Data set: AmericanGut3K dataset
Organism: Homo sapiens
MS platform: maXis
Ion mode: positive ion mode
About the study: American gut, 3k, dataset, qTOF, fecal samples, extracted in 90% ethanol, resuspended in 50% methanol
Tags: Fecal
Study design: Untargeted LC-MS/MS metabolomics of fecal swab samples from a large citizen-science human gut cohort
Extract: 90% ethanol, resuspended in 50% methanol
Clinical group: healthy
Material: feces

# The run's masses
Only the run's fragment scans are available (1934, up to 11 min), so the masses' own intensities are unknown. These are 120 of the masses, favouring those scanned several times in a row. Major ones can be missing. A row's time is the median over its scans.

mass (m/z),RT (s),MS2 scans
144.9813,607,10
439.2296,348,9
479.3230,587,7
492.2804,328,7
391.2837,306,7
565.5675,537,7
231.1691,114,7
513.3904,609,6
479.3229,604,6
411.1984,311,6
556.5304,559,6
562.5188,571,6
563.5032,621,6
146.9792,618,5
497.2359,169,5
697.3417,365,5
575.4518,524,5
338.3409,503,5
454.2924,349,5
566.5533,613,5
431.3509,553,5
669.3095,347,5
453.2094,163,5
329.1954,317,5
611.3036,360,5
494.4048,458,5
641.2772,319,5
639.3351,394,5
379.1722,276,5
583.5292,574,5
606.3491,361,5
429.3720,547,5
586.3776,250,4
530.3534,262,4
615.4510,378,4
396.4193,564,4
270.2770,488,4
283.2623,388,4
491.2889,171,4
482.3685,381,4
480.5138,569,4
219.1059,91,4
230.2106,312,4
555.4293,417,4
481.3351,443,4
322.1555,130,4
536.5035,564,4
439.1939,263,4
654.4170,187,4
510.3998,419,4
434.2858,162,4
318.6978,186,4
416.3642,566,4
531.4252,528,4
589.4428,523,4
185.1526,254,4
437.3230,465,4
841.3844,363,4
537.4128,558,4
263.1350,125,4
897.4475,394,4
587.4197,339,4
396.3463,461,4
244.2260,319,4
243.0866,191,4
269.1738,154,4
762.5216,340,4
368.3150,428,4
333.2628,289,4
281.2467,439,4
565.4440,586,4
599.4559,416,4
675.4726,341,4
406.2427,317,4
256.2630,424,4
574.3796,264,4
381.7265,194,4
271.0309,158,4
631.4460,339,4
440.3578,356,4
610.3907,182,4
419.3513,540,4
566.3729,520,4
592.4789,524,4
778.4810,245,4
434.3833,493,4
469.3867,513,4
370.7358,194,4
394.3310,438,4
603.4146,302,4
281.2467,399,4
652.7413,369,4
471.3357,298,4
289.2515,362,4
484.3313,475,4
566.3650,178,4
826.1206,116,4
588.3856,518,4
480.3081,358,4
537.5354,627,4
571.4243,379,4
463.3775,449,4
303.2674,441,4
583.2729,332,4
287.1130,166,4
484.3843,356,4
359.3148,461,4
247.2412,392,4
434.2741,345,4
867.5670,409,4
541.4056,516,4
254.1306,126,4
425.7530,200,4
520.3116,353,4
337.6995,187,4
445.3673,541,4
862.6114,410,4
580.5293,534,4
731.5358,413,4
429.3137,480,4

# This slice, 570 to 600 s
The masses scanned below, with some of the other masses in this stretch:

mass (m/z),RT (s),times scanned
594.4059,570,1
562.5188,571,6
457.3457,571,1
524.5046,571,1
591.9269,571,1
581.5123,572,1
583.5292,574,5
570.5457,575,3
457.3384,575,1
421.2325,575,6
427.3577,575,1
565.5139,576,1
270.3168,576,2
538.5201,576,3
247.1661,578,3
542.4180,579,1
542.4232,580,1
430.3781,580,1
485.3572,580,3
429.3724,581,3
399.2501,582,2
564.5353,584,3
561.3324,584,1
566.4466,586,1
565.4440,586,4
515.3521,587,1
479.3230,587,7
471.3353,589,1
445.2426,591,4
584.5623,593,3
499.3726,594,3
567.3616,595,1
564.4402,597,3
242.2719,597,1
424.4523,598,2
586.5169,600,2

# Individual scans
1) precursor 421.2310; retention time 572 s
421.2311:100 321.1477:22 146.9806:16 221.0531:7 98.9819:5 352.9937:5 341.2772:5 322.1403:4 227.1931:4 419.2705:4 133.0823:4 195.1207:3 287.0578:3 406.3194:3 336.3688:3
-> Peaks explained: 221.0531 C6H15NaO5P+, 146.9806 C2H5NaO4P+. Composition C18H39NaO7P+; not identified further.

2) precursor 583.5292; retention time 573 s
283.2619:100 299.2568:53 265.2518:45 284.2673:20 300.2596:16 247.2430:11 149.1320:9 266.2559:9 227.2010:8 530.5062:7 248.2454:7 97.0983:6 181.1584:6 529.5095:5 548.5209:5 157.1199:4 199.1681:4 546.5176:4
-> Fragments: 299.2568 C18H35O3+, 283.2619 C18H35O2+, 265.2518 C18H33O+. Ion C36H71O5+, likely [M+H]+ of C36H70O5; structure open. Class: Fatty Acyls.
Possible structures for C36H70O5 [M+H]+ (probability):
12-(12-hydroxyoctadecanoyloxy)octadecanoic acid, CCCCCCC(O)CCCCCCCCCCC(=O)OC(CCCCCC)CCCCCCCCCCC(=O)O: 13%
12-(7-hydroxyoctadecanoyloxy)octadecanoic acid, CCCCCCCCCCCC(O)CCCCCC(=O)OC(CCCCCC)CCCCCCCCCCC(=O)O: 6%
other: 81%

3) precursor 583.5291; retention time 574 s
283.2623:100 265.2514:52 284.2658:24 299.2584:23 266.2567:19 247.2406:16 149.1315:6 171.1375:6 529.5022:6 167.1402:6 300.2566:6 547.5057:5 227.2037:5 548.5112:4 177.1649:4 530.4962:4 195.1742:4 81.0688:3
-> Ion C36H71O5+, likely [M+H]+ of C36H70O5; structure open. Class: Fatty Acyls.
Possible structures for C36H70O5 [M+H]+ (probability):
12-(12-hydroxyoctadecanoyloxy)octadecanoic acid, CCCCCCC(O)CCCCCCCCCCC(=O)OC(CCCCCC)CCCCCCCCCCC(=O)O: 13%
12-(7-hydroxyoctadecanoyloxy)octadecanoic acid, CCCCCCCCCCCC(O)CCCCCC(=O)OC(CCCCCC)CCCCCCCCCCC(=O)O: 6%
other: 81%

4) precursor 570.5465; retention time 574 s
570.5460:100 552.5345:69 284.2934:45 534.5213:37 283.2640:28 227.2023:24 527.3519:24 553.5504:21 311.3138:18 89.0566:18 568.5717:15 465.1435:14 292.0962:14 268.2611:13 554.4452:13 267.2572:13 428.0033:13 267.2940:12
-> Precursor loses H2O to 552.5345, 2 H2O to 534.5213. Ranked ion formulas (unconfirmed): C35H72NO4+, score 0.91. Top candidate: [M+H]+ of C35H71NO4. Assuming C35H72NO4+: peaks explained: 552.5345 C35H70NO3+, 534.5213 C35H68NO2+, 284.2934 C18H38NO+, 268.2611 C17H34NO+. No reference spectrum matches.

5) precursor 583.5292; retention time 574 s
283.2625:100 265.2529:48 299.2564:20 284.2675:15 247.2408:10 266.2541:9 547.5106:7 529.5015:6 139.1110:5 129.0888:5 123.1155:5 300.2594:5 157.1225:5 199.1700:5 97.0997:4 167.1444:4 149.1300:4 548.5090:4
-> Ion C36H71O5+, likely [M+H]+ of C36H70O5; structure open. Class: Fatty Acyls.
Possible structures for C36H70O5 [M+H]+ (probability):
12-(12-hydroxyoctadecanoyloxy)octadecanoic acid, CCCCCCC(O)CCCCCCCCCCC(=O)OC(CCCCCC)CCCCCCCCCCC(=O)O: 13%
12-(7-hydroxyoctadecanoyloxy)octadecanoic acid, CCCCCCCCCCCC(O)CCCCCC(=O)OC(CCCCCC)CCCCCCCCCCC(=O)O: 6%
other: 81%

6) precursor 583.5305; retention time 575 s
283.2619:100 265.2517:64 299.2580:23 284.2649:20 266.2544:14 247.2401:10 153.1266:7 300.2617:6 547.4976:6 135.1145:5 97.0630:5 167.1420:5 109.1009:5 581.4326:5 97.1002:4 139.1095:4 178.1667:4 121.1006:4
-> Ion C36H71O5+, likely [M+H]+ of C36H70O5; structure open. This scan alone may not settle the call.
Possible structures for C36H70O5 [M+H]+ (probability):
12-(12-hydroxyoctadecanoyloxy)octadecanoic acid, CCCCCCC(O)CCCCCCCCCCC(=O)OC(CCCCCC)CCCCCCCCCCC(=O)O: 12%
12-(7-hydroxyoctadecanoyloxy)octadecanoic acid, CCCCCCCCCCCC(O)CCCCCC(=O)OC(CCCCCC)CCCCCCCCCCC(=O)O: 6%
2-(2-hexadecanoyloxyethoxy)ethyl hexadecanoate, CCCCCCCCCCCCCCCC(=O)OCCOCCOC(=O)CCCCCCCCCCCCCCC: 4%
other: 78%

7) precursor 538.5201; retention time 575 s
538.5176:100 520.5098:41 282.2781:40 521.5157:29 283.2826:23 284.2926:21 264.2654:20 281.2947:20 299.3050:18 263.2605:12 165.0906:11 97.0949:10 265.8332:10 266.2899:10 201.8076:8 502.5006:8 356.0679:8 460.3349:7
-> ceramide; Cer 18:1;O2/16:0; C34H67NO3; [M+H]+. Double-bond positions are not determined.

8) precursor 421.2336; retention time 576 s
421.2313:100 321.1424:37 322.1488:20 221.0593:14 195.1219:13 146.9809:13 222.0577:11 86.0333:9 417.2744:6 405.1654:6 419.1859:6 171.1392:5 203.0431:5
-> Tri(butoxyethyl)phosphate, CCCCOCCOP(=O)(OCCOCCCC)OCCOCCCC or a close isomer (C18H39O7P, [M+Na]+). Class: Organic phosphoric acids and derivatives.
Possible structures for C18H39O7P [M+Na]+ (probability):
Tri(butoxyethyl)phosphate, CCCCOCCOP(=O)(OCCOCCCC)OCCOCCCC: 39%
other: 61%

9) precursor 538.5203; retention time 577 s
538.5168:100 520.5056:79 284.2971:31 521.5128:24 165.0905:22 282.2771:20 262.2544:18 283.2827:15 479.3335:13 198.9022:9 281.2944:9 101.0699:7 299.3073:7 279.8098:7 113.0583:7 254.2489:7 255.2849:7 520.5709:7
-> Precursor loses H2O to 520.5056. Fragment formulas: 520.5056 C34H66NO2+, 165.0905 C10H13O2+. A weak lead: Cer 34:1;O2, C34H67NO3, [M+H]+.

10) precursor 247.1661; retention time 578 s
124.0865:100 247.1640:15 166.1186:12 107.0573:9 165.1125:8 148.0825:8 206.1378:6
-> Assigned ions: 206.1378 C10H16N5+, 165.1125 C8H13N4+, 124.0865 C6H10N3+. Ion formula probably C12H19N6+.

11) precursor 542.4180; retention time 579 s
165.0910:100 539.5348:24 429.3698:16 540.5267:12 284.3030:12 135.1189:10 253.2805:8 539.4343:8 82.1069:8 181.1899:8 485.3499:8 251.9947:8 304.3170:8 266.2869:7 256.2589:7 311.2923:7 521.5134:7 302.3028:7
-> No confident formula. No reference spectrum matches.

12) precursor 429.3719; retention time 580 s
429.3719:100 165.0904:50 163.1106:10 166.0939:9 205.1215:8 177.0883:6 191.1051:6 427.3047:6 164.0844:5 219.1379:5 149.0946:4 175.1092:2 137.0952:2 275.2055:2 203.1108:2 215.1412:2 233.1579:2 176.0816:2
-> Assigned ions: 205.1215 C13H17O2+, 191.1051 C12H15O2+, 165.0904 C10H13O2+, 163.1106 C11H15O+. Composition C29H49O2+; not identified further. Class: Prenol lipids.
Possible structures for C29H48O2 [M+H]+ (probability):
Cc1c(C)c2c(c(C)c1O)CCC(C)(C=CCC(C)CCCC(C)CCCC(C)C)O2: 26%
other: 74%

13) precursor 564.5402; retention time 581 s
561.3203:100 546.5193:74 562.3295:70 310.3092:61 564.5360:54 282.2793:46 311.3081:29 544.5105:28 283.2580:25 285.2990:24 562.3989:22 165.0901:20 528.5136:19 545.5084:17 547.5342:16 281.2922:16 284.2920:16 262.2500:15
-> Precursor loses 2 H2O to 528.5136. No confident formula. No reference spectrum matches.

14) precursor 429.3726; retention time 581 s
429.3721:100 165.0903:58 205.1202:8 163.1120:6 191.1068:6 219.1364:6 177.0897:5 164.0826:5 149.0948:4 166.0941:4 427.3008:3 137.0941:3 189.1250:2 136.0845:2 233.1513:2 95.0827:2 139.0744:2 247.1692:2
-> Composition C29H49O2+; not identified further. Class: Prenol lipids.

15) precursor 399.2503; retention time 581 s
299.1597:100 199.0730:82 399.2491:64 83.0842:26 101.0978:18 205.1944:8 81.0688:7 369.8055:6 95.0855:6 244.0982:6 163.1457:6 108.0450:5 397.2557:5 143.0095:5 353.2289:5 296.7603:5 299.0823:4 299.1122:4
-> Assigned product ions: 299.1597 C12H28O6P+, 143.0095 C2H8O5P+, 83.0842 C6H11+. [M+H]+ of C18H39O7P. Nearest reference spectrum Tri(butoxyethyl)phosphate, CCCCOCCOP(=O)(OCCOCCCC)OCCOCCCC; the fit is partial, so an isomer is as likely.

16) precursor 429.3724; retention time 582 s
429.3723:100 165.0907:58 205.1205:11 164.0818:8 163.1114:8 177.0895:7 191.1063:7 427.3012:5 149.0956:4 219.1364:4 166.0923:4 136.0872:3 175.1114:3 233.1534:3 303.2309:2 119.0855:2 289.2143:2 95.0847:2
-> Assigned product ions: 205.1205 C13H17O2+, 165.0907 C10H13O2+. Composition C29H49O2+; not identified further. Class: Prenol lipids.

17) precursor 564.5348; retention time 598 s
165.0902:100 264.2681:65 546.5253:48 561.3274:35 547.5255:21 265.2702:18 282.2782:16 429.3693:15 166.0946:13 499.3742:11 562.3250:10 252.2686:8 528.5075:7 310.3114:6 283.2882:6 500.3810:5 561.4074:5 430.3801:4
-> Cer 18:1;O2/18:1, C36H69NO3, [M+H]+; ceramide by its class-specific fragments. Double-bond positions are not determined.

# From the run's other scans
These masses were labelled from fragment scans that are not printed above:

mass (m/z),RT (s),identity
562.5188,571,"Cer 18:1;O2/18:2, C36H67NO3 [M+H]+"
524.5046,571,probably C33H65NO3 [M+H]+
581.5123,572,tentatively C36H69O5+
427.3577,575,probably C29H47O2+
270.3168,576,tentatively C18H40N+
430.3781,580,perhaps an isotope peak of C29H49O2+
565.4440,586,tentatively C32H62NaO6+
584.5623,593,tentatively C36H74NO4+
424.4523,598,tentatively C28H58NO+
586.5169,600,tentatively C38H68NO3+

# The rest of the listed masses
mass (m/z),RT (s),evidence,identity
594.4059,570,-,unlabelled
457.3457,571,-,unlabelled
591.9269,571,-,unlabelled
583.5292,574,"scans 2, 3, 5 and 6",probably C36H70O5 [M+H]+
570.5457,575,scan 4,unlabelled
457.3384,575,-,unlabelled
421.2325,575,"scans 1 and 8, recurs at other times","Tri(butoxyethyl)phosphate or an isomer, C18H39O7P [M+Na]+, usually a lab contaminant (perhaps background, or a peak's tail)"
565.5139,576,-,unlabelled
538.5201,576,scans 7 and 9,"Cer 18:1;O2/16:0, C34H67NO3 [M+H]+"
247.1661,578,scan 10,tentatively C12H19N6+
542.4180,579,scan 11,unlabelled
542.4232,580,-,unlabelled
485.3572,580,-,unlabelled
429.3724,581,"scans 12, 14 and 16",C29H49O2+
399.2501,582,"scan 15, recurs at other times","tentatively Tri(butoxyethyl)phosphate or an isomer, C18H39O7P [M+H]+, usually a lab contaminant (perhaps background, or a peak's tail)"
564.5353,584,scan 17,"Cer 18:1;O2/18:1, C36H69NO3 [M+H]+"
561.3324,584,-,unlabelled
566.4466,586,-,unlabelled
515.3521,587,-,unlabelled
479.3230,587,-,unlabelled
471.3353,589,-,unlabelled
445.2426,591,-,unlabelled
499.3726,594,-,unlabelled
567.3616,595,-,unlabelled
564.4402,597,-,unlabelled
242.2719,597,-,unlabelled